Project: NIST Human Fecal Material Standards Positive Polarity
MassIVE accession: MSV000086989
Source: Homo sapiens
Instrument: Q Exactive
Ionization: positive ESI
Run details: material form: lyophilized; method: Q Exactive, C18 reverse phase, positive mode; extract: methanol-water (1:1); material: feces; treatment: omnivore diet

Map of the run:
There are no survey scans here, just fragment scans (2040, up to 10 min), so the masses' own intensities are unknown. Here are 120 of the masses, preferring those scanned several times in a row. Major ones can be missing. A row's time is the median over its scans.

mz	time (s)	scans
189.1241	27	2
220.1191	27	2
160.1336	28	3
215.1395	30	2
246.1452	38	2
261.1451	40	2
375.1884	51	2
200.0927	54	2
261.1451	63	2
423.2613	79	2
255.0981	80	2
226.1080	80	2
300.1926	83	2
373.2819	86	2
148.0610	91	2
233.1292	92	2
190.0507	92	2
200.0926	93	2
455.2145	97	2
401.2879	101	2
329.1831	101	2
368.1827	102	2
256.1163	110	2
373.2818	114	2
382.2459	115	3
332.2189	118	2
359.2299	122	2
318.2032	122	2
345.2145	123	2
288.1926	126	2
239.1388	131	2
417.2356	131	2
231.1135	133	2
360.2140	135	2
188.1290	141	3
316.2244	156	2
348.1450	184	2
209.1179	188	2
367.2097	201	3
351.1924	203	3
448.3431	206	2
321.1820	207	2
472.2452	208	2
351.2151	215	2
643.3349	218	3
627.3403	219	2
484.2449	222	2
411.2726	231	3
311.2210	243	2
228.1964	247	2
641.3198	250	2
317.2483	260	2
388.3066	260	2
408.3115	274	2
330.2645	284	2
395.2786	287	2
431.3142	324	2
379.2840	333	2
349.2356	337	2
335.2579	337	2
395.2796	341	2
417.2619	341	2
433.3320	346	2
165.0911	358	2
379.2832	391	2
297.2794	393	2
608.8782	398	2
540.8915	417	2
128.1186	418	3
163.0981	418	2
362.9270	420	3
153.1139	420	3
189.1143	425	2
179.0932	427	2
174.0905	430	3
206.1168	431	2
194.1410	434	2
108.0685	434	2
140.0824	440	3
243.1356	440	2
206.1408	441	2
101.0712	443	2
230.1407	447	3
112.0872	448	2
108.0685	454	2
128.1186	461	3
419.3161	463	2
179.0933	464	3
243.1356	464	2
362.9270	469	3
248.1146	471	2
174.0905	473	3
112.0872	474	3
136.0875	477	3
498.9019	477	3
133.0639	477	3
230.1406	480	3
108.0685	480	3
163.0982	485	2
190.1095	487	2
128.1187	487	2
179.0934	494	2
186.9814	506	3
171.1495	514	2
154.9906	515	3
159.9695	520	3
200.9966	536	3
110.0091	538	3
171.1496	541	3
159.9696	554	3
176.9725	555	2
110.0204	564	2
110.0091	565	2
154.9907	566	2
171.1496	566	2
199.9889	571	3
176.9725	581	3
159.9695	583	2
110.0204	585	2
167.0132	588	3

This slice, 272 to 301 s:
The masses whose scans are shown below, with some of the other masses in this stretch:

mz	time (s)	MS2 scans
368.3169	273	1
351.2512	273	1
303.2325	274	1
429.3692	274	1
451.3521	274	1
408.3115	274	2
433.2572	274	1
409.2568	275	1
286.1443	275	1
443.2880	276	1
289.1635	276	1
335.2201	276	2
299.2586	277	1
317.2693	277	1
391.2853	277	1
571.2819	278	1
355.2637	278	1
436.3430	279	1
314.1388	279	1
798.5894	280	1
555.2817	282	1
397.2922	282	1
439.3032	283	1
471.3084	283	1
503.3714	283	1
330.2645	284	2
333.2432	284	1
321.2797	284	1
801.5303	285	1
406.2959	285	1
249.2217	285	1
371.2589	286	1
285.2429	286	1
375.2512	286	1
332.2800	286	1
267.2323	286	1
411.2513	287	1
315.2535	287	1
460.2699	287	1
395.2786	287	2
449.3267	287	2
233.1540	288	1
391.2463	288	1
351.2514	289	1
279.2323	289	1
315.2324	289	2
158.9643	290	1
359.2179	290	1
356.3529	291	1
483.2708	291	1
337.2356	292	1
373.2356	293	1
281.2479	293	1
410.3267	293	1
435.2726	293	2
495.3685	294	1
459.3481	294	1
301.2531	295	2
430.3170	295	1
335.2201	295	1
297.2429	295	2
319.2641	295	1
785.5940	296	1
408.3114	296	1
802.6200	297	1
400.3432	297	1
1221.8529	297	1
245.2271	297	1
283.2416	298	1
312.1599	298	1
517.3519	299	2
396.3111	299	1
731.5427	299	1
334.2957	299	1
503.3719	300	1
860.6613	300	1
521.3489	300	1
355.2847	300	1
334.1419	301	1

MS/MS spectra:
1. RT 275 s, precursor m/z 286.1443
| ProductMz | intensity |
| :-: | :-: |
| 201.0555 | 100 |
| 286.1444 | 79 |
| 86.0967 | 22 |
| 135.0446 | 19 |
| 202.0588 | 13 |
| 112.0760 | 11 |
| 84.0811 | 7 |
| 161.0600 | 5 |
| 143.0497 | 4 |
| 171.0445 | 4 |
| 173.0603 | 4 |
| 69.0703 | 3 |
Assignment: Neutral formula C17H19NO3 ([M+H]+); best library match Piperine, SMILES O=C(C=CC=Cc1ccc2c(c1)OCO2)N1CCCCC1.
Peak assignments:
- 69.0703 C5H9+
- 84.0811 C5H10N+ tetrahydropyridinium (piperidine type)
- 86.0967 C5H12N+
- 112.0760 C6H10NO+ (loss of C11H10O2)
- 135.0446 C8H7O2+ (loss of C9H13NO)
- 143.0497 C10H7O+ (loss of C7H13NO2)
- 171.0445 C11H7O2+ (loss of C6H13NO)
- 173.0603 C11H9O2+ (loss of C6H11NO)
- 201.0555 C12H9O3+ (loss of C5H11N)
- 286.1444 precursor

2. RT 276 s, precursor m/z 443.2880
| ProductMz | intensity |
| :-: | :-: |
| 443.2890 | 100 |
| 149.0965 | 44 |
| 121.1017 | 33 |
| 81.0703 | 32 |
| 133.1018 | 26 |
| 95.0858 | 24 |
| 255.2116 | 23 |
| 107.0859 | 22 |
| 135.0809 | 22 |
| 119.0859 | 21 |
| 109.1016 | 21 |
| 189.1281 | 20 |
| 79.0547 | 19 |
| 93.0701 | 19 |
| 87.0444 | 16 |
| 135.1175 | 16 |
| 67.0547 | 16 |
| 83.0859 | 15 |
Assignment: Ranked ion formulas (unconfirmed): C21H39N4O6+ 0.23. By mass alone: 149.0965 C10H13O+, 135.1175 C10H15+, 135.0809 C9H11O+, 133.1018 C10H13+, 121.1017 C9H13+, 119.0859 C9H11+, 109.1016 C8H13+, 107.0859 C8H11+, 95.0858 C7H11+, 93.0701 C7H9+, 87.0444 C4H7O2+, 83.0859 C6H11+, 81.0703 C6H9+, 79.0547 C6H7+, 67.0547 C5H7+.

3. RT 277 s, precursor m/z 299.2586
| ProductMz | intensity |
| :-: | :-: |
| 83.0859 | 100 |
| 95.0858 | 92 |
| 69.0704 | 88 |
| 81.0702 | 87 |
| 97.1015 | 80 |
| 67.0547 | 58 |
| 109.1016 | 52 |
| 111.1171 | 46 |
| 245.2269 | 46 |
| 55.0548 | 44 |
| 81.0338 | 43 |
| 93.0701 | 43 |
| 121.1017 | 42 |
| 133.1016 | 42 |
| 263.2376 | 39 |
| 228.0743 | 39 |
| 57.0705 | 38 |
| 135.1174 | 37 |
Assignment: Composition C18H35O3+; not identified further. Confidence 1.00.
Peak assignments:
- 55.0548 C4H7+
- 57.0705 C4H9+
- 67.0547 C5H7+
- 69.0704 C5H9+
- 81.0338 C5H5O+
- 81.0702 C6H9+
- 83.0859 C6H11+
- 93.0701 C7H9+
- 95.0858 C7H11+
- 97.1015 C7H13+
- 109.1016 C8H13+ (loss of C10H22O3)
- 111.1171 C8H15+ (loss of C10H20O3)
- 121.1017 C9H13+
- 133.1016 C10H13+
- 135.1174 C10H15+
- 245.2269 C18H29+ (loss of 3 H2O)
- 263.2376 C18H31O+ (loss of 2 H2O)

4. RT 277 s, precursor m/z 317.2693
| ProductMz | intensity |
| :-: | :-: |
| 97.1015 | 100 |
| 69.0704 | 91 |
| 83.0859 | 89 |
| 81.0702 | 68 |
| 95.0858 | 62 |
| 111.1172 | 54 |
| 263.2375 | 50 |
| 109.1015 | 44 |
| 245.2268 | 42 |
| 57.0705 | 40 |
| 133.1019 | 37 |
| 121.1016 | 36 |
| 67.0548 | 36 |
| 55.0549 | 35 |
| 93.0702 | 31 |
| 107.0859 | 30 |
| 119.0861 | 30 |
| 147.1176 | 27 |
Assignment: [M+H]+ of C18H36O4; probably 9,10-Dihydroxystearic acid, CCCCCCCCC(O)C(O)CCCCCCCC(=O)O or a near isomer. Confidence 0.83. Class: Fatty Acyls.
Peak assignments:
- 55.0549 C4H7+
- 57.0705 C4H9+
- 67.0548 C5H7+
- 69.0704 C5H9+
- 81.0702 C6H9+
- 83.0859 C6H11+
- 93.0702 C7H9+
- 95.0858 C7H11+
- 97.1015 C7H13+
- 107.0859 C8H11+
- 109.1015 C8H13+
- 111.1172 C8H15+
- 119.0861 C9H11+
- 121.1016 C9H13+
- 133.1019 C10H13+
- 147.1176 C11H15+
- 245.2268 C18H29+
- 263.2375 C18H31O+ (loss of 3 H2O)

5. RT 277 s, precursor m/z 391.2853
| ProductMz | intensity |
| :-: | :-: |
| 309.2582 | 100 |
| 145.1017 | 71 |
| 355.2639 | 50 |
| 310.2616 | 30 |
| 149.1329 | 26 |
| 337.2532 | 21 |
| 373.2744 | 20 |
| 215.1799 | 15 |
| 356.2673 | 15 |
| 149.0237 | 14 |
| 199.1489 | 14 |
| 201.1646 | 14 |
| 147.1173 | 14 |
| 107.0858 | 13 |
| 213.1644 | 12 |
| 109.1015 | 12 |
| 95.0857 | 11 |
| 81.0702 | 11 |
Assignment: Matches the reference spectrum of 12-Ketolithocholic acid. Formula C24H38O4, ion [M+H]+, structure CC(CCC(=O)O)C1CCC2C3CCC4CC(O)CCC4(C)C3CC(=O)C12C. Compound class: Steroids and steroid derivatives.
Peak assignments:
- 81.0702 C6H9+
- 95.0857 C7H11+
- 107.0858 C8H11+
- 109.1015 C8H13+
- 145.1017 C11H13+
- 147.1173 C11H15+
- 149.1329 C11H17+
- 199.1489 C15H19+ (loss of C9H20O4)
- 201.1646 C15H21+ (loss of C9H18O4)
- 213.1644 C16H21+ (loss of C8H18O4)
- 215.1799 C16H23+ (loss of C8H16O4)
- 309.2582 C23H33+
- 337.2532 C24H33O+ (loss of 3 H2O)
- 355.2639 C24H35O2+ (loss of 2 H2O)
- 373.2744 C24H37O3+ (loss of H2O)

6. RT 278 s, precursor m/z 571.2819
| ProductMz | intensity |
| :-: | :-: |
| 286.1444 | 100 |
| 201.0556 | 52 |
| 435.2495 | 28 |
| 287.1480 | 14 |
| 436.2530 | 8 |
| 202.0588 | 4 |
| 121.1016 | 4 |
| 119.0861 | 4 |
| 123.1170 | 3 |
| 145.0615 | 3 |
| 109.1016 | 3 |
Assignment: Elutes with scan 1, and together they fit one molecule, C17H19NO3, as [M+H]+ there and [2M+H]+ here. That would make the ion C34H39N2O6+.
Peak assignments:
- 201.0556 C12H9O3+
- 286.1444 C17H20NO3+

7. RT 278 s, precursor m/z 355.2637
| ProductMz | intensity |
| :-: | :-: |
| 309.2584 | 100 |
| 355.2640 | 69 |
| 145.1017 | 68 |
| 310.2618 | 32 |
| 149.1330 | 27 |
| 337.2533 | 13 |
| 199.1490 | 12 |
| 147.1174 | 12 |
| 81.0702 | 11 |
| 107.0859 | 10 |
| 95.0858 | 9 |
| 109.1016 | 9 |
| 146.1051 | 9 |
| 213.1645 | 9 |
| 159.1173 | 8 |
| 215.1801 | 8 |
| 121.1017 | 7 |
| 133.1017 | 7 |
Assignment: Composition C24H35O2+; not identified further. Confidence 1.00. Class: Steroids and steroid derivatives. Possibly formed in the source.
Peak assignments:
- 81.0702 C6H9+
- 95.0858 C7H11+
- 107.0859 C8H11+
- 109.1016 C8H13+
- 121.1017 C9H13+
- 133.1017 C10H13+
- 145.1017 C11H13+
- 147.1174 C11H15+
- 149.1330 C11H17+
- 159.1173 C12H15+ (loss of C12H20O2)
- 199.1490 C15H19+ (loss of C9H16O2)
- 213.1645 C16H21+ (loss of C8H14O2)
- 215.1801 C16H23+ (loss of C8H12O2)
- 309.2584 C23H33+ (loss of CH2O2)
- 337.2533 C24H33O+ (loss of H2O)
- 355.2640 precursor

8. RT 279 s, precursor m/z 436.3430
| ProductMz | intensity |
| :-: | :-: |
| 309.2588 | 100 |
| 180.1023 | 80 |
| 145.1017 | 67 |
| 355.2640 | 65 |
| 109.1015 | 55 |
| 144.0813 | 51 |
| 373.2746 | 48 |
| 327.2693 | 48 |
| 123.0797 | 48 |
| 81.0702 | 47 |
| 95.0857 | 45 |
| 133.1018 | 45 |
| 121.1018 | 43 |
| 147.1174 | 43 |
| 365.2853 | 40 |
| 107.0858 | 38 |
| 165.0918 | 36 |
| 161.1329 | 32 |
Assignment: Composition C26H46NO4+; not identified further. Confidence 0.95.
Peak assignments:
- 81.0702 C6H9+
- 95.0857 C7H11+
- 107.0858 C8H11+
- 109.1015 C8H13+
- 121.1018 C9H13+
- 133.1018 C10H13+
- 145.1017 C11H13+
- 147.1174 C11H15+
- 161.1329 C12H17+
- 165.0918 C10H13O2+
- 180.1023 C10H14NO2+
- 309.2588 C23H33+
- 327.2693 C23H35O+
- 355.2640 C24H35O2+
- 365.2853 C26H37O+
- 373.2746 C24H37O3+

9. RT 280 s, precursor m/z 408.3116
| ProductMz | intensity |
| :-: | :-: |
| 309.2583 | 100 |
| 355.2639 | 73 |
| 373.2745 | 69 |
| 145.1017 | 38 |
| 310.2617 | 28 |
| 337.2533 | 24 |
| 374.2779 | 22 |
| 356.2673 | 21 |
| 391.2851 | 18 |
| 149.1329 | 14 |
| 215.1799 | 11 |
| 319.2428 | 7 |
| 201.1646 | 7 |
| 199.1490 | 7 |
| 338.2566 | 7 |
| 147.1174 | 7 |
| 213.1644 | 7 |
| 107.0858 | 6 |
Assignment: C24H38O4, [M+NH4]+: 12-Ketolithocholic acid or an isomer (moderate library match). CC(CCC(=O)O)C1CCC2C3CCC4CC(O)CCC4(C)C3CC(=O)C12C. Belongs to Lipids and lipid-like molecules / Steroids and steroid derivatives.
Peak assignments:
- 107.0858 C8H11+
- 145.1017 C11H13+
- 147.1174 C11H15+
- 149.1329 C11H17+
- 199.1490 C15H19+
- 201.1646 C15H21+
- 213.1644 C16H21+
- 215.1799 C16H23+ (loss of C8H19NO4)
- 309.2583 C23H33+
- 337.2533 C24H33O+
- 355.2639 C24H35O2+ (loss of 2 H2O + NH3)
- 373.2745 C24H37O3+ (loss of H2O + NH3)
- 391.2851 C24H39O4+ (loss of NH3)

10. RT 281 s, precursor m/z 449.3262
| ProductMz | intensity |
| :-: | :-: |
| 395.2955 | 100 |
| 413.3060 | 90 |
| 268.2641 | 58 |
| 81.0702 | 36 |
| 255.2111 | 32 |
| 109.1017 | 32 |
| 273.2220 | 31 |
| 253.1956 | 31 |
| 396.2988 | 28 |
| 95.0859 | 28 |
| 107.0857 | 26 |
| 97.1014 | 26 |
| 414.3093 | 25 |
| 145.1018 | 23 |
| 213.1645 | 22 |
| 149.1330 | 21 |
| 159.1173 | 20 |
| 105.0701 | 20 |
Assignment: Composition C27H45O5+; not identified further. Confidence 0.99. Class: Steroids and steroid derivatives.
Peak assignments:
- 81.0702 C6H9+
- 95.0859 C7H11+
- 97.1014 C7H13+
- 105.0701 C8H9+
- 107.0857 C8H11+
- 109.1017 C8H13+
- 145.1018 C11H13+
- 149.1330 C11H17+
- 159.1173 C12H15+
- 213.1645 C16H21+
- 255.2111 C19H27+ (loss of C8H18O5)
- 273.2220 C19H29O+ (loss of C8H16O4)
- 395.2955 C27H39O2+ (loss of 3 H2O)
- 413.3060 C27H41O3+ (loss of 2 H2O)

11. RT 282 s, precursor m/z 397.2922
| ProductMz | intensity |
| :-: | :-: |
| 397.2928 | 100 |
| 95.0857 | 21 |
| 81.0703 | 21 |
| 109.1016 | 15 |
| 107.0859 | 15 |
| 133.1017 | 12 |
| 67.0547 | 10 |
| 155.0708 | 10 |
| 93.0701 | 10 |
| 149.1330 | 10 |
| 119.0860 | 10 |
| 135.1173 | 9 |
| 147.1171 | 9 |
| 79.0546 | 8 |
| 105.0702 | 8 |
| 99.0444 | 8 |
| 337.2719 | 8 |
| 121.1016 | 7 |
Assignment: Precursor loses C2H4O2 to 337.2719. By mass alone: 155.0708 C8H11O3+, 149.1330 C11H17+, 147.1171 C11H15+, 135.1173 C10H15+, 133.1017 C10H13+, 121.1016 C9H13+, 119.0860 C9H11+, 109.1016 C8H13+, 107.0859 C8H11+, 105.0702 C8H9+, 99.0444 C5H7O2+, 95.0857 C7H11+, 93.0701 C7H9+, 81.0703 C6H9+, 79.0546 C6H7+, 67.0547 C5H7+.

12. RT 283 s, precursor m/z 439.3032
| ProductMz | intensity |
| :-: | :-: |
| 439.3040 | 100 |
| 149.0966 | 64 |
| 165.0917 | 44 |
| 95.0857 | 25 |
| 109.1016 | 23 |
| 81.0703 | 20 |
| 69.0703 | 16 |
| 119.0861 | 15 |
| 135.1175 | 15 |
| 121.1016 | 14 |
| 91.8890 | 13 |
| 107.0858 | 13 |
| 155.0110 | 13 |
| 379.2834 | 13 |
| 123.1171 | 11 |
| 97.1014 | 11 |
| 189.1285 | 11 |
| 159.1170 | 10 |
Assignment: Precursor loses C2H4O2 to 379.2834. By mass alone: 165.0917 C10H13O2+, 159.1170 C12H15+, 149.0966 C10H13O+, 135.1175 C10H15+, 123.1171 C9H15+, 121.1016 C9H13+, 119.0861 C9H11+, 109.1016 C8H13+, 107.0858 C8H11+, 97.1014 C7H13+, 95.0857 C7H11+, 81.0703 C6H9+, 69.0703 C5H9+.

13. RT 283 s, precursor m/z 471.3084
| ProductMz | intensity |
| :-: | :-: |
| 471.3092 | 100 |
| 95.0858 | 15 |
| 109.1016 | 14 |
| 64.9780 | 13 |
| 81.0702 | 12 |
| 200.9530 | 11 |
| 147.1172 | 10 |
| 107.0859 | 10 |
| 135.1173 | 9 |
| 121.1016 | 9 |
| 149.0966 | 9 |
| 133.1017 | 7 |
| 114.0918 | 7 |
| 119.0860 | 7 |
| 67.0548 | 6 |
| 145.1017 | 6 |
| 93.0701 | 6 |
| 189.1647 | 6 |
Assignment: Composition C27H44NaO5+; not identified further. Confidence 0.95. Class: Steroids and steroid derivatives. This ion alone may not settle the call.
Peak assignments:
- 67.0548 C5H7+
- 81.0702 C6H9+
- 93.0701 C7H9+
- 95.0858 C7H11+
- 107.0859 C8H11+
- 109.1016 C8H13+
- 119.0860 C9H11+
- 121.1016 C9H13+
- 133.1017 C10H13+
- 135.1173 C10H15+
- 145.1017 C11H13+
- 147.1172 C11H15+
- 149.0966 C10H13O+
- 189.1647 C14H21+
- 471.3092 precursor

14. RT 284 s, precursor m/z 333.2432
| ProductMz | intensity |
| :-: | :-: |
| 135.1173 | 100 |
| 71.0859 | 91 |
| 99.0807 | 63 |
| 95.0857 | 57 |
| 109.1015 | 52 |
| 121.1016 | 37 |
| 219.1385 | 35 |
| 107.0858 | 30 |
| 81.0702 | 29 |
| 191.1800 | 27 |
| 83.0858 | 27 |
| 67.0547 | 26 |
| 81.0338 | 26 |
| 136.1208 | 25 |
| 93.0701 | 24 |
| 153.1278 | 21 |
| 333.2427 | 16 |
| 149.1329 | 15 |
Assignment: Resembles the [M+H-H2O]+ spectrum of FA 18:3;O (m/z 277.2162); the precursor differs by +C3H4O. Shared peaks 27, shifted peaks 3. Ion formula C21H33O3+. Treat the relationship as a lead only.
Peak assignments:
- 67.0547 C5H7+
- 71.0859 C5H11+
- 81.0702 C6H9+
- 83.0858 C6H11+
- 93.0701 C7H9+
- 95.0857 C7H11+
- 99.0807 C6H11O+
- 107.0858 C8H11+
- 109.1015 C8H13+
- 121.1016 C9H13+
- 135.1173 C10H15+ (loss of C11H18O3)
- 149.1329 C11H17+ (loss of C10H16O3)
- 153.1278 C10H17O+ (loss of C11H16O2)
- 219.1385 C14H19O2+ (loss of C7H14O)
- 333.2427 precursor

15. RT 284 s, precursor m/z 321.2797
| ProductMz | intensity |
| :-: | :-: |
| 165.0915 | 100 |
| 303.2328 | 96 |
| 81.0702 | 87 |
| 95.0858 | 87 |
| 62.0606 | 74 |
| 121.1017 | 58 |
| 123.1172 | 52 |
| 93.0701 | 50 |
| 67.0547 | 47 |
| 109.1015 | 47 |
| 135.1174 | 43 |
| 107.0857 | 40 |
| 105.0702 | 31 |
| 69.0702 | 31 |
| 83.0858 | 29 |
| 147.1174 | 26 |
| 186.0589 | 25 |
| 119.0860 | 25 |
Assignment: C21H37O2+; most likely C21H36O2 as [M+H]+. No structure assigned. Confidence 1.00.
Chance of each structure for C21H36O2 [M+H]+:
- 0.48 pregnanediol, CC(O)C1CCC2C3CCC4CC(O)CCC4(C)C3CCC12C
- 0.06 bolasterone m, CC1CC2CC(O)CCC2(C)C2CCC3(C)C(CCC3(C)O)C12
- 0.05 CC1(CO)CC23CCC4C(C)(CO)CCCC4(C)C2CCC1C3
- 0.41 other
Peak assignments:
- 67.0547 C5H7+
- 69.0702 C5H9+
- 81.0702 C6H9+
- 83.0858 C6H11+
- 93.0701 C7H9+
- 95.0858 C7H11+
- 105.0702 C8H9+
- 107.0857 C8H11+
- 109.1015 C8H13+
- 119.0860 C9H11+
- 121.1017 C9H13+
- 123.1172 C9H15+ (loss of C12H22O2)
- 135.1174 C10H15+ (loss of C11H22O2)
- 147.1174 C11H15+ (loss of C10H22O2)
- 165.0915 C10H13O2+ (loss of C11H24)

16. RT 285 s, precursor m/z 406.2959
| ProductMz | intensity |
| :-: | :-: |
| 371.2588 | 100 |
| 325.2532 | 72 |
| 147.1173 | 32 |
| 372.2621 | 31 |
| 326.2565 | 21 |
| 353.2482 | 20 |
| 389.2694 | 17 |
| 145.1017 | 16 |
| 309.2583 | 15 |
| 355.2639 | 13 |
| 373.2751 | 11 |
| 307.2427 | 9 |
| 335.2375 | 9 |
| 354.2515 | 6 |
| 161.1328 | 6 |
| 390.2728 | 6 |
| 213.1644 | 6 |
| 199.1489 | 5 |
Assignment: Composition C24H40NO4+; not identified further. Confidence 1.00. Class: Steroids and steroid derivatives.
Peak assignments:
- 145.1017 C11H13+
- 147.1173 C11H15+
- 161.1328 C12H17+
- 199.1489 C15H19+
- 213.1644 C16H21+ (loss of C8H19NO4)
- 307.2427 C23H31+
- 309.2583 C23H33+
- 325.2532 C23H33O+
- 335.2375 C24H31O+
- 353.2482 C24H33O2+ (loss of 2 H2O + NH3)
- 371.2588 C24H35O3+ (loss of H2O + NH3)
- 389.2694 C24H37O4+ (loss of NH3)

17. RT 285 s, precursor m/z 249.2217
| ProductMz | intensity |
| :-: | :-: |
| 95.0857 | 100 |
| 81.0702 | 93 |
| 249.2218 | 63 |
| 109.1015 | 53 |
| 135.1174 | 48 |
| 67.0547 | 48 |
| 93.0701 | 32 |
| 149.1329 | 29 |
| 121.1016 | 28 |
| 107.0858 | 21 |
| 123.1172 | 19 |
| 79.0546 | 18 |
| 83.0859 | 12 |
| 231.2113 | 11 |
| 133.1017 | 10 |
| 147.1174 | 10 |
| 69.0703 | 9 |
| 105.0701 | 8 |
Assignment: Composition C17H29O+; not identified further. Confidence 1.00.
Peak assignments:
- 67.0547 C5H7+ (loss of C12H22O)
- 69.0703 C5H9+ (loss of C12H20O)
- 79.0546 C6H7+ (loss of C11H22O)
- 81.0702 C6H9+ (loss of C11H20O)
- 83.0859 C6H11+ (loss of C11H18O)
- 93.0701 C7H9+ (loss of C10H20O)
- 95.0857 C7H11+ (loss of C10H18O)
- 105.0701 C8H9+ (loss of C9H20O)
- 107.0858 C8H11+ (loss of C9H18O)
- 109.1015 C8H13+ (loss of C9H16O)
- 121.1016 C9H13+ (loss of C8H16O)
- 123.1172 C9H15+ (loss of C8H14O)
- 133.1017 C10H13+ (loss of C7H16O)
- 135.1174 C10H15+ (loss of C7H14O)
- 147.1174 C11H15+ (loss of C6H14O)
- 149.1329 C11H17+ (loss of C6H12O)
- 231.2113 C17H27+ (loss of H2O)
- 249.2218 precursor

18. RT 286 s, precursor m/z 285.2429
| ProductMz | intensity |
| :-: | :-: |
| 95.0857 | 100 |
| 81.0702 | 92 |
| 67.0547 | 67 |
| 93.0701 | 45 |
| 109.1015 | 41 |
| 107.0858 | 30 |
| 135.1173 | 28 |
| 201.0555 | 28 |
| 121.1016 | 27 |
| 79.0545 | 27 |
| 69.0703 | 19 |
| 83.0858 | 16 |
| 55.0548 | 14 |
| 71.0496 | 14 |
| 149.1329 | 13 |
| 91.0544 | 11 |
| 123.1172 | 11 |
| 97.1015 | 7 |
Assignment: Composition C17H33O3+; not identified further. Confidence 0.99.
Peak assignments:
- 55.0548 C4H7+
- 67.0547 C5H7+
- 69.0703 C5H9+
- 71.0496 C4H7O+
- 79.0545 C6H7+
- 81.0702 C6H9+
- 83.0858 C6H11+
- 91.0544 C7H7+
- 93.0701 C7H9+
- 95.0857 C7H11+ (loss of C10H22O3)
- 97.1015 C7H13+ (loss of C10H20O3)
- 107.0858 C8H11+
- 109.1015 C8H13+ (loss of C9H20O3)
- 121.1016 C9H13+
- 123.1172 C9H15+ (loss of C8H18O3)
- 135.1173 C10H15+
- 149.1329 C11H17+

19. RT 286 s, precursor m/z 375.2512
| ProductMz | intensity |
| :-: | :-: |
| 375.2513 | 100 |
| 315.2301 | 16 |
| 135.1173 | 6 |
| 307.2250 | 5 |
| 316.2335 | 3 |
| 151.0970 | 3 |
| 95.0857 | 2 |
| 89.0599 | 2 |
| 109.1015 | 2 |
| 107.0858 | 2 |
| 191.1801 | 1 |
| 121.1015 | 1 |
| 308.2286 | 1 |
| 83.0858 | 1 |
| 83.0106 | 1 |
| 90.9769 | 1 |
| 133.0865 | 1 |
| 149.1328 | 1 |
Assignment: C21H36NaO4+; most likely C21H36O4 as [M+Na]+. No structure assigned. Confidence 0.93.
Peak assignments:
- 83.0106 C2H4NaO2+
- 83.0858 C6H11+
- 95.0857 C7H11+
- 107.0858 C8H11+
- 109.1015 C8H13+
- 121.1015 C9H13+
- 135.1173 C10H15+
- 149.1328 C11H17+
- 151.0970 C6H15O4+
- 191.1801 C14H23+ (loss of C7H13NaO4)
- 307.2250 C17H32NaO3+ (loss of C4H4O)
- 315.2301 C19H32NaO2+ (loss of C2H4O2)
- 375.2513 precursor

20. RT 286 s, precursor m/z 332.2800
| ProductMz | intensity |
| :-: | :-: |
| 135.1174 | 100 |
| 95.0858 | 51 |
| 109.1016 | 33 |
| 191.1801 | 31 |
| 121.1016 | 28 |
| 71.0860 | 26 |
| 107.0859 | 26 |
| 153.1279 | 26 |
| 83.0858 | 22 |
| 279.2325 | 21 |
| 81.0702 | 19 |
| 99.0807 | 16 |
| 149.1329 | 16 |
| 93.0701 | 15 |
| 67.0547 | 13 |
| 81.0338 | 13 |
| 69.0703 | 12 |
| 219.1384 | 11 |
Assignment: C18H38NO4+; most likely C18H34O4 as [M+NH4]+. No structure assigned. Confidence 0.86.
Chance of each structure for C18H34O4 [M+NH4]+:
- 0.29 CC(C)CC(C)(C#CC(C)(CC(C)C)OCCO)OCCO
- 0.71 other
Peak assignments:
- 67.0547 C5H7+
- 69.0703 C5H9+
- 71.0860 C5H11+
- 81.0338 C5H5O+
- 81.0702 C6H9+
- 83.0858 C6H11+
- 93.0701 C7H9+
- 95.0858 C7H11+
- 99.0807 C6H11O+
- 107.0859 C8H11+
- 109.1016 C8H13+
- 121.1016 C9H13+
- 135.1174 C10H15+
- 149.1329 C11H17+
- 153.1279 C10H17O+
- 279.2325 C18H31O2+ (loss of 2 H2O + NH3)

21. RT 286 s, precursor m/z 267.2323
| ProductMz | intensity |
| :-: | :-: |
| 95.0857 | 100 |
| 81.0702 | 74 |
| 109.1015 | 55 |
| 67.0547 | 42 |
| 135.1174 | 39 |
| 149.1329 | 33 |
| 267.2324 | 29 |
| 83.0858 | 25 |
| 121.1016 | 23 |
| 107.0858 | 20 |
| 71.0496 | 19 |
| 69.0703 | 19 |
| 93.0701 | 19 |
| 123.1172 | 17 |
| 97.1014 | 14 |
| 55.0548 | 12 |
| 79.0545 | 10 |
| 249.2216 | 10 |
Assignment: Composition C17H31O2+; not identified further. Confidence 1.00.
Peak assignments:
- 55.0548 C4H7+
- 67.0547 C5H7+
- 69.0703 C5H9+ (loss of C12H22O2)
- 71.0496 C4H7O+ (loss of C13H24O)
- 79.0545 C6H7+ (loss of C11H24O2)
- 81.0702 C6H9+ (loss of C11H22O2)
- 83.0858 C6H11+ (loss of C11H20O2)
- 93.0701 C7H9+ (loss of C10H22O2)
- 95.0857 C7H11+ (loss of C10H20O2)
- 97.1014 C7H13+ (loss of C10H18O2)
- 107.0858 C8H11+ (loss of C9H20O2)
- 109.1015 C8H13+ (loss of C9H18O2)
- 121.1016 C9H13+ (loss of C8H18O2)
- 123.1172 C9H15+ (loss of C8H16O2)
- 135.1174 C10H15+ (loss of C7H16O2)
- 149.1329 C11H17+ (loss of C6H14O2)
- 249.2216 C17H29O+ (loss of H2O)
- 267.2324 precursor

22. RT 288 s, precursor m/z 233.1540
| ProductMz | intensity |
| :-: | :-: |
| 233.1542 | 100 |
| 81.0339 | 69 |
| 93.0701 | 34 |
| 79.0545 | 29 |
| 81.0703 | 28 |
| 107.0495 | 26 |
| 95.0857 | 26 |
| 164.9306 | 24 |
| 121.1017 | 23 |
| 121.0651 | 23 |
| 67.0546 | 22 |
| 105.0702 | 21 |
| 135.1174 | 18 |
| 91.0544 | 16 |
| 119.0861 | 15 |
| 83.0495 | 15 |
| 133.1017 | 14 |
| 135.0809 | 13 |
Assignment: Composition C15H21O2+; not identified further. Confidence 1.00.
Peak assignments:
- 67.0546 C5H7+ (loss of C10H14O2)
- 79.0545 C6H7+ (loss of C9H14O2)
- 81.0339 C5H5O+ (loss of C10H16O)
- 81.0703 C6H9+ (loss of C9H12O2)
- 83.0495 C5H7O+ (loss of C10H14O)
- 91.0544 C7H7+ (loss of C8H14O2)
- 93.0701 C7H9+ (loss of C8H12O2)
- 95.0857 C7H11+ (loss of C8H10O2)
- 105.0702 C8H9+ (loss of C7H12O2)
- 107.0495 C7H7O+ (loss of C8H14O)
- 119.0861 C9H11+ (loss of C6H10O2)
- 121.0651 C8H9O+ (loss of C7H12O)
- 121.1017 C9H13+ (loss of C6H8O2)
- 133.1017 C10H13+ (loss of C5H8O2)
- 135.0809 C9H11O+ (loss of C6H10O)
- 135.1174 C10H15+ (loss of C5H6O2)
- 233.1542 precursor

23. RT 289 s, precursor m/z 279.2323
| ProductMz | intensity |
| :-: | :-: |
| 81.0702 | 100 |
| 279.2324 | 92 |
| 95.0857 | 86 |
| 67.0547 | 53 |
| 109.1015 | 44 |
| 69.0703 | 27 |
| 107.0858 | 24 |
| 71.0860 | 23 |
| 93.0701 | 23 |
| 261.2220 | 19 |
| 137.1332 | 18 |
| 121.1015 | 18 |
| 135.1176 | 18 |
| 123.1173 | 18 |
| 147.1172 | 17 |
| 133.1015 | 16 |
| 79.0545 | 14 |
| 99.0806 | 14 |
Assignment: Composition C18H31O2+; not identified further. Confidence 1.00.
Peak assignments:
- 67.0547 C5H7+
- 69.0703 C5H9+
- 71.0860 C5H11+
- 79.0545 C6H7+
- 81.0702 C6H9+ (loss of C12H22O2)
- 93.0701 C7H9+ (loss of C11H22O2)
- 95.0857 C7H11+ (loss of C11H20O2)
- 99.0806 C6H11O+ (loss of C12H20O)
- 107.0858 C8H11+ (loss of C10H20O2)
- 109.1015 C8H13+ (loss of C10H18O2)
- 121.1015 C9H13+ (loss of C9H18O2)
- 123.1173 C9H15+ (loss of C9H16O2)
- 133.1015 C10H13+ (loss of C8H18O2)
- 135.1176 C10H15+ (loss of C8H16O2)
- 137.1332 C10H17+ (loss of C8H14O2)
- 147.1172 C11H15+ (loss of C7H16O2)
- 261.2220 C18H29O+ (loss of H2O)
- 279.2324 precursor

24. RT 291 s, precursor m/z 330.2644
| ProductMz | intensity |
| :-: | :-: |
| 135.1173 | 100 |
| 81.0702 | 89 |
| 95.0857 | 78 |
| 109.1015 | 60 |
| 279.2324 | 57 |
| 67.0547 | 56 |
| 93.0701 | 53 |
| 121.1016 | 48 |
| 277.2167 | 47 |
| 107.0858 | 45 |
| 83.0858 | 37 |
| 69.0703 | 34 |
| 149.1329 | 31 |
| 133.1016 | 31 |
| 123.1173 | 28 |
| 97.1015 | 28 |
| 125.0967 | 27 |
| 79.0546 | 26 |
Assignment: Composition C18H36NO4+; not identified further. Confidence 1.00.
Peak assignments:
- 67.0547 C5H7+
- 69.0703 C5H9+
- 79.0546 C6H7+
- 81.0702 C6H9+
- 83.0858 C6H11+
- 93.0701 C7H9+
- 95.0857 C7H11+
- 97.1015 C7H13+
- 107.0858 C8H11+
- 109.1015 C8H13+
- 121.1016 C9H13+
- 123.1173 C9H15+
- 125.0967 C8H13O+
- 133.1016 C10H13+
- 135.1173 C10H15+
- 149.1329 C11H17+
- 277.2167 C18H29O2+ (loss of 2 H2O + NH3)

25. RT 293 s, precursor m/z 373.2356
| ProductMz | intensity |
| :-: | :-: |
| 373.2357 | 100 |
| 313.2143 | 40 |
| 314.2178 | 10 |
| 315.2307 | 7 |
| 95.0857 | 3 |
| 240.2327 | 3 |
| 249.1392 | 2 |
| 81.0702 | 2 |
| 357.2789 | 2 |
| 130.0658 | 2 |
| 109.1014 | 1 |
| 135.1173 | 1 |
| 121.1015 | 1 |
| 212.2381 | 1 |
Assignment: C21H34NaO4+; most likely C21H34O4 as [M+Na]+. No structure assigned. Confidence 0.98.
Peak assignments:
- 81.0702 C6H9+
- 95.0857 C7H11+
- 313.2143 C19H30NaO2+ (loss of C2H4O2)
- 315.2307 C19H32NaO2+ (loss of C2H2O2)
- 373.2357 precursor

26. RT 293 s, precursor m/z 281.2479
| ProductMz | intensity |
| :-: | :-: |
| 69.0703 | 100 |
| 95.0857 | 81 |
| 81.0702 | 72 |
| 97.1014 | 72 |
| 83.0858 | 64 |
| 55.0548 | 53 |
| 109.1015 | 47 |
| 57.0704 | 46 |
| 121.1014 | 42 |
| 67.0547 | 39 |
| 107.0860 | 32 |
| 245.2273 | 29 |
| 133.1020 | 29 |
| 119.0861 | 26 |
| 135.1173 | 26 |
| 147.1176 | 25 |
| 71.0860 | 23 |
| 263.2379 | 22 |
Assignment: Composition C18H33O2+; not identified further. Confidence 1.00.
Peak assignments:
- 55.0548 C4H7+
- 57.0704 C4H9+
- 67.0547 C5H7+
- 69.0703 C5H9+
- 71.0860 C5H11+
- 81.0702 C6H9+
- 83.0858 C6H11+ (loss of C12H22O2)
- 95.0857 C7H11+ (loss of C11H22O2)
- 97.1014 C7H13+ (loss of C11H20O2)
- 107.0860 C8H11+ (loss of C10H22O2)
- 109.1015 C8H13+ (loss of C10H20O2)
- 119.0861 C9H11+
- 121.1014 C9H13+ (loss of C9H20O2)
- 133.1020 C10H13+
- 135.1173 C10H15+ (loss of C8H18O2)
- 147.1176 C11H15+
- 245.2273 C18H29+ (loss of 2 H2O)
- 263.2379 C18H31O+ (loss of H2O)

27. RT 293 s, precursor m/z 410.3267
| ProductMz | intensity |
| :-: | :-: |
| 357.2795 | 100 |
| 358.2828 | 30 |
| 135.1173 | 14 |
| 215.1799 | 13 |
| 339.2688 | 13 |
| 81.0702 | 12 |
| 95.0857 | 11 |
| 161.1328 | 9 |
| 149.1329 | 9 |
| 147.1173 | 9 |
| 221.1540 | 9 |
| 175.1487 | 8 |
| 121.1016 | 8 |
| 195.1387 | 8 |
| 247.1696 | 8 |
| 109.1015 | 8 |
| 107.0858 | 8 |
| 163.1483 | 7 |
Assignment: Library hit: Deoxycholic acid; C24H40O4; [M+NH4]+; CC(CCC(=O)O)C1CCC2C3CCC4CC(O)CCC4(C)C3CC(O)C12C. Alternative with the same formula: ChenoDeoxyCholic acid (CC(CCC(=O)O)C1CCC2C3C(O)CC4CC(O)CCC4(C)C3CCC12C).
Peak assignments:
- 81.0702 C6H9+
- 95.0857 C7H11+
- 107.0858 C8H11+
- 109.1015 C8H13+
- 121.1016 C9H13+
- 135.1173 C10H15+
- 147.1173 C11H15+
- 149.1329 C11H17+
- 161.1328 C12H17+
- 163.1483 C12H19+
- 175.1487 C13H19+
- 195.1387 C12H19O2+
- 215.1799 C16H23+
- 221.1540 C14H21O2+ (loss of C10H23NO2)
- 339.2688 C24H35O+
- 357.2795 C24H37O2+ (loss of 2 H2O + NH3)

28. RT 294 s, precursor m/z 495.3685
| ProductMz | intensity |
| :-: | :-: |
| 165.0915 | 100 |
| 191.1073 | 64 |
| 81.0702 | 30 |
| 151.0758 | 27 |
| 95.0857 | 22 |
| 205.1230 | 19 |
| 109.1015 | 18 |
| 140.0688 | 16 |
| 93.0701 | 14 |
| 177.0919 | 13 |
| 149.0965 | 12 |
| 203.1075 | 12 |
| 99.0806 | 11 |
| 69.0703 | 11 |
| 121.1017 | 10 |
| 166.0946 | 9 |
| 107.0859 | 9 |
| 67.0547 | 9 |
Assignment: C29H51O6+; most likely C29H50O6 as [M+H]+. No structure assigned. Confidence 0.90. Class: Prenol lipids.
Peak assignments:
- 67.0547 C5H7+
- 69.0703 C5H9+
- 81.0702 C6H9+
- 93.0701 C7H9+
- 95.0857 C7H11+
- 99.0806 C6H11O+
- 107.0859 C8H11+
- 109.1015 C8H13+
- 121.1017 C9H13+
- 149.0965 C10H13O+
- 151.0758 C9H11O2+
- 165.0915 C10H13O2+
- 177.0919 C11H13O2+
- 191.1073 C12H15O2+
- 203.1075 C13H15O2+
- 205.1230 C13H17O2+

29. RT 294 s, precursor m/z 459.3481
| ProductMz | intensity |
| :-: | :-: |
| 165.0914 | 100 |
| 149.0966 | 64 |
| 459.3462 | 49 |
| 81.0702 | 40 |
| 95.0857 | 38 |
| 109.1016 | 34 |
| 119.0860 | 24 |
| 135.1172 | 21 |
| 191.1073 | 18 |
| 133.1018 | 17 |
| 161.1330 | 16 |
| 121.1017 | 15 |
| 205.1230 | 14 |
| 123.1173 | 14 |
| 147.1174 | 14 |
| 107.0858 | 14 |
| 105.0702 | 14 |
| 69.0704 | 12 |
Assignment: Comes out with scan 28, and the two masses fit one molecule, C29H50O6, as [M+H]+ there and [M+H-2H2O]+ here. That would make the ion C29H47O4+.
Peak assignments:
- 69.0704 C5H9+
- 81.0702 C6H9+
- 95.0857 C7H11+
- 105.0702 C8H9+
- 107.0858 C8H11+
- 109.1016 C8H13+
- 119.0860 C9H11+
- 121.1017 C9H13+
- 123.1173 C9H15+
- 133.1018 C10H13+
- 135.1172 C10H15+
- 147.1174 C11H15+
- 149.0966 C10H13O+
- 161.1330 C12H17+
- 165.0914 C10H13O2+
- 191.1073 C12H15O2+
- 205.1230 C13H17O2+
- 459.3462 precursor

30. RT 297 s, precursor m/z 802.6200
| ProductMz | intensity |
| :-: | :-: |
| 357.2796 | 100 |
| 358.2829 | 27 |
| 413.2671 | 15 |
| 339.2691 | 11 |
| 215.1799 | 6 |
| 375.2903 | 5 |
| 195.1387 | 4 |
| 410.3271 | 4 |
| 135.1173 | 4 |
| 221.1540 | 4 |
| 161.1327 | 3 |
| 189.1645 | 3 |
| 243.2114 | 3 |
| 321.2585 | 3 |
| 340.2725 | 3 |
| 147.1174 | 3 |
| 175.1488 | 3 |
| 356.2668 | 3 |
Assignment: Elutes with scan 27, and together they fit one molecule, C24H40O4, as [M+NH4]+ there and [2M+NH4]+ here. So this ion is probably C48H84NO8+.
Peak assignments:
- 135.1173 C10H15+
- 195.1387 C12H19O2+
- 215.1799 C16H23+
- 339.2691 C24H35O+
- 357.2796 C24H37O2+
- 375.2903 C24H39O3+
- 410.3271 C24H44NO4+

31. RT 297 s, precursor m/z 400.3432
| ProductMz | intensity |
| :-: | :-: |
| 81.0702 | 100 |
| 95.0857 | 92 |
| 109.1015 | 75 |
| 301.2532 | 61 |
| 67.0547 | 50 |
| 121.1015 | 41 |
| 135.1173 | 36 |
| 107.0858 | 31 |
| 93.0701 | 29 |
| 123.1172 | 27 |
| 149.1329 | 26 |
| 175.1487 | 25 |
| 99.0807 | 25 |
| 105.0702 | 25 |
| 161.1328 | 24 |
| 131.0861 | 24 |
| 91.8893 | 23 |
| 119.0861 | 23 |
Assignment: Composition C23H46NO4+; not identified further. Confidence 0.98.
Peak assignments:
- 67.0547 C5H7+
- 81.0702 C6H9+
- 93.0701 C7H9+
- 95.0857 C7H11+
- 99.0807 C6H11O+
- 105.0702 C8H9+
- 107.0858 C8H11+
- 109.1015 C8H13+
- 119.0861 C9H11+
- 121.1015 C9H13+
- 123.1172 C9H15+
- 131.0861 C10H11+
- 135.1173 C10H15+
- 149.1329 C11H17+
- 161.1328 C12H17+
- 175.1487 C13H19+
- 301.2532 C21H33O+

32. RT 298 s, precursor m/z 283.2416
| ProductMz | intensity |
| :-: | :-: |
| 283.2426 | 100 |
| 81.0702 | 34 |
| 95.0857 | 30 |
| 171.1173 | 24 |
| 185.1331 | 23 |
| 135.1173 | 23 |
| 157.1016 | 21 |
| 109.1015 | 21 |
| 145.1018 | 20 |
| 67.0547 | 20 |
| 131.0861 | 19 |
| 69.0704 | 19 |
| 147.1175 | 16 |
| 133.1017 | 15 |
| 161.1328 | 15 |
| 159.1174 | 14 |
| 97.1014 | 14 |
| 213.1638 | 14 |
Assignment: Composition C21H31+; not identified further. Confidence 0.99.
Peak assignments:
- 67.0547 C5H7+
- 69.0704 C5H9+
- 81.0702 C6H9+
- 95.0857 C7H11+ (loss of C14H20)
- 97.1014 C7H13+ (loss of C14H18)
- 109.1015 C8H13+ (loss of C13H18)
- 131.0861 C10H11+ (loss of C11H20)
- 133.1017 C10H13+ (loss of C11H18)
- 135.1173 C10H15+ (loss of C11H16)
- 145.1018 C11H13+ (loss of C10H18)
- 147.1175 C11H15+ (loss of C10H16)
- 157.1016 C12H13+ (loss of C9H18)
- 159.1174 C12H15+ (loss of C9H16)
- 161.1328 C12H17+ (loss of C9H14)
- 171.1173 C13H15+ (loss of C8H16)
- 185.1331 C14H17+ (loss of C7H14)
- 213.1638 C16H21+ (loss of C5H10)
- 283.2426 precursor

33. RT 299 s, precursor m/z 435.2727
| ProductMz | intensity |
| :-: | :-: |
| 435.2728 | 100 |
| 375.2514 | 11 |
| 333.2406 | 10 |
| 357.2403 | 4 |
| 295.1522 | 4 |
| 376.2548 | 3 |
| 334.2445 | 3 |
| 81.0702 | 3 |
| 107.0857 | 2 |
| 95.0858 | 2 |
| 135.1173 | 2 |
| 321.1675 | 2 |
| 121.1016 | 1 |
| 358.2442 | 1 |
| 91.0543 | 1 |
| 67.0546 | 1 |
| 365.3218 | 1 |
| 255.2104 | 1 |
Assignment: C23H40NaO6+; most likely C23H40O6 as [M+Na]+. No structure assigned. Confidence 0.95.
Peak assignments:
- 67.0546 C5H7+
- 81.0702 C6H9+
- 91.0543 C7H7+
- 95.0858 C7H11+
- 107.0857 C8H11+
- 121.1016 C9H13+
- 135.1173 C10H15+
- 295.1522 C14H24NaO5+ (loss of C9H16O)
- 321.1675 C16H26NaO5+ (loss of C7H14O)
- 333.2406 C19H34NaO3+ (loss of C4H6O3)
- 357.2403 C21H34NaO3+ (loss of C2H6O3)
- 375.2514 C21H36NaO4+ (loss of C2H4O2)
- 435.2728 precursor

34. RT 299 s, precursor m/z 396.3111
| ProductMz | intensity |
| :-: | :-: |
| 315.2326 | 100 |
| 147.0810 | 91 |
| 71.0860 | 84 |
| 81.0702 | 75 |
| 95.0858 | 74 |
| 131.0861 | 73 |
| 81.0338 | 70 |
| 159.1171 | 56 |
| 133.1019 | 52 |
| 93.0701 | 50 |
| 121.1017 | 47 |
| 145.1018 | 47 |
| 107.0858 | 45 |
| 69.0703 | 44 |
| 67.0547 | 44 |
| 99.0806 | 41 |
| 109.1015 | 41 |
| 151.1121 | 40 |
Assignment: Best ion formula, uncertain: C23H42NO4+. Confidence 0.82.
Peak assignments:
- 67.0547 C5H7+
- 69.0703 C5H9+
- 71.0860 C5H11+
- 81.0338 C5H5O+
- 81.0702 C6H9+
- 93.0701 C7H9+
- 95.0858 C7H11+
- 99.0806 C6H11O+
- 107.0858 C8H11+
- 109.1015 C8H13+
- 121.1017 C9H13+
- 131.0861 C10H11+
- 133.1019 C10H13+
- 145.1018 C11H13+
- 147.0810 C10H11O+
- 151.1121 C10H15O+
- 159.1171 C12H15+
- 315.2326 C21H31O2+

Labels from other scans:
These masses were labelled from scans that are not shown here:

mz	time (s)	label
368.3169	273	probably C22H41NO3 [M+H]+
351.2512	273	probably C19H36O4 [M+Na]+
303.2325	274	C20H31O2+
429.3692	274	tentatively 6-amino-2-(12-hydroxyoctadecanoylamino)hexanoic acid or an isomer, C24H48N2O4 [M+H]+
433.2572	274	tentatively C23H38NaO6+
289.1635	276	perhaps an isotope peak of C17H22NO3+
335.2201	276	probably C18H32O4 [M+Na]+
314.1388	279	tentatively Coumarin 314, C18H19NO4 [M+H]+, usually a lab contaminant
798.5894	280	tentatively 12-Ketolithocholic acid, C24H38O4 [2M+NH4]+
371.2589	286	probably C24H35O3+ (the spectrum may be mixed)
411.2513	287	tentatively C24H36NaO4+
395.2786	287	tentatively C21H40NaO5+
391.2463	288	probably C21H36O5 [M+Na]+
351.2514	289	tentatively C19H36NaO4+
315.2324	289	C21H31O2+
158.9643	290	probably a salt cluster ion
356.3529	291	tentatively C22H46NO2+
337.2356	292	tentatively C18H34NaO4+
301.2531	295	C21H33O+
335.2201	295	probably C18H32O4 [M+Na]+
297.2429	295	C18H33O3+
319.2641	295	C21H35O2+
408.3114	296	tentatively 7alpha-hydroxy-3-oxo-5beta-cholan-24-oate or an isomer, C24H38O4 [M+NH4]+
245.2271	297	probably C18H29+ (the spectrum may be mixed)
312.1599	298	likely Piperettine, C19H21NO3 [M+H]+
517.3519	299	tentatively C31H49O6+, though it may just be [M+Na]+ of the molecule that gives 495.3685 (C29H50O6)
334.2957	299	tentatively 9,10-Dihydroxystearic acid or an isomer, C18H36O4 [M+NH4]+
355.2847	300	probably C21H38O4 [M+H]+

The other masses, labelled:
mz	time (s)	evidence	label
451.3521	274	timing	probably [M+Na]+ of the molecule that gives 429.3692 (C24H48N2O4)
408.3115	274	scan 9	tentatively 12-Ketolithocholic acid or an isomer, C24H38O4 [M+NH4]+
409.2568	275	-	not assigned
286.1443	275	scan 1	putatively Piperine, C17H19NO3 [M+H]+
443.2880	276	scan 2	not assigned
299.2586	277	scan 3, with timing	probably [M+H-H2O]+ of the molecule that gives 317.2693 (likely 9,10-Dihydroxystearic acid or an isomer)
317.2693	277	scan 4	likely 9,10-Dihydroxystearic acid or an isomer, C18H36O4 [M+H]+
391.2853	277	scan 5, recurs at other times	putatively 12-Ketolithocholic acid, C24H38O4 [M+H]+ (perhaps background, or a peak's tail)
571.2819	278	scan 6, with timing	probably [2M+H]+ of the molecule that gives 286.1443 (putatively Piperine)
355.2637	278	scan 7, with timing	probably [M+H-2H2O]+ of the molecule that gives 408.3115 (tentatively 12-Ketolithocholic acid or an isomer)
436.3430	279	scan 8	C26H46NO4+
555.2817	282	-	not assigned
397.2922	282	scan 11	not assigned
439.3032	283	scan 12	not assigned
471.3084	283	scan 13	probably C27H44NaO5+
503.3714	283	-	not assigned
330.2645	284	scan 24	C18H36NO4+
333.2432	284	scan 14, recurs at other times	C21H33O3+ (perhaps background, or a peak's tail)
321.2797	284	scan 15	probably C21H36O2 [M+H]+
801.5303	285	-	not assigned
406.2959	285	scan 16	C24H40NO4+
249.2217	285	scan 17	C17H29O+
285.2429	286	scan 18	C17H33O3+
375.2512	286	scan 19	probably C21H36O4 [M+Na]+
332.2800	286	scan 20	probably C18H34O4 [M+NH4]+
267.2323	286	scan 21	C17H31O2+
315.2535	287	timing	probably [M+H]+ of the molecule that gives 332.2800 (C18H34O4)
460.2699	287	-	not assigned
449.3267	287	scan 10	C27H45O5+
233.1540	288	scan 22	C15H21O2+
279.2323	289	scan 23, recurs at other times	C18H31O2+ (perhaps background, or a peak's tail)
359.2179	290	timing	probably [M+2Na-H]+ of the molecule that gives 332.2800 (C18H34O4)
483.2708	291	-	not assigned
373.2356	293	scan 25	probably C21H34O4 [M+Na]+
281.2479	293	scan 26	C18H33O2+
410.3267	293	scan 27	putatively Deoxycholic acid or an isomer, C24H40O4 [M+NH4]+
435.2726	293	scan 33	probably C23H40O6 [M+Na]+
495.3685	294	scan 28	probably C29H50O6 [M+H]+
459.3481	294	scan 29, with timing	probably [M+H-2H2O]+ of the molecule that gives 495.3685 (C29H50O6)
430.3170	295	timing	probably [M+NH4]+ of the molecule that gives 435.2726 (C23H40O6)
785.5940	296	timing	probably [2M+H]+ of the molecule that gives 410.3267 (putatively Deoxycholic acid or an isomer)
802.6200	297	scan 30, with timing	probably [2M+NH4]+ of the molecule that gives 410.3267 (putatively Deoxycholic acid or an isomer)
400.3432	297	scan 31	C23H46NO4+
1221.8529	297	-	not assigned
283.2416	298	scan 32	C21H31+
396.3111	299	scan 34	tentatively C23H42NO4+
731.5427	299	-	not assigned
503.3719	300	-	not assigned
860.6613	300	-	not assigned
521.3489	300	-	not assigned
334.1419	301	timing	probably [M+Na]+ of the molecule that gives 312.1599 (likely Piperettine)

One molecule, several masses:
- At 274 s, 2 masses probably come from one molecule, tentatively 6-amino-2-(12-hydroxyoctadecanoylamino)hexanoic acid or an isomer (C24H48N2O4): 429.3692 [M+H]+ and 451.3521 [M+Na]+.
- At 274 s, 2 masses probably come from one molecule, tentatively 12-Ketolithocholic acid or an isomer (C24H38O4): 408.3115 [M+NH4]+ and 355.2637 [M+H-2H2O]+.
- At 275 s, 2 masses probably come from one molecule, putatively Piperine (C17H19NO3): 286.1443 [M+H]+ and 571.2819 [2M+H]+.
- At 277 s, 2 masses probably come from one molecule, likely 9,10-Dihydroxystearic acid or an isomer (C18H36O4): 317.2693 [M+H]+ and 299.2586 [M+H-H2O]+.
- At 286 s, 3 masses probably come from one molecule, C18H34O4: 332.2800 [M+NH4]+, 315.2535 [M+H]+ and 359.2179 [M+2Na-H]+.
- At 293 s, 3 masses probably come from one molecule, putatively Deoxycholic acid or an isomer (C24H40O4): 410.3267 [M+NH4]+, 785.5940 [2M+H]+ and 802.6200 [2M+NH4]+.
- At 293 s, 2 masses probably come from one molecule, C23H40O6: 435.2726 [M+Na]+ and 430.3170 [M+NH4]+.
- At 294 s, 2 masses probably come from one molecule, C29H50O6: 495.3685 [M+H]+ and 459.3481 [M+H-2H2O]+.
- At 298 s, 2 masses probably come from one molecule, likely Piperettine (C19H21NO3): 312.1599 [M+H]+ and 334.1419 [M+Na]+.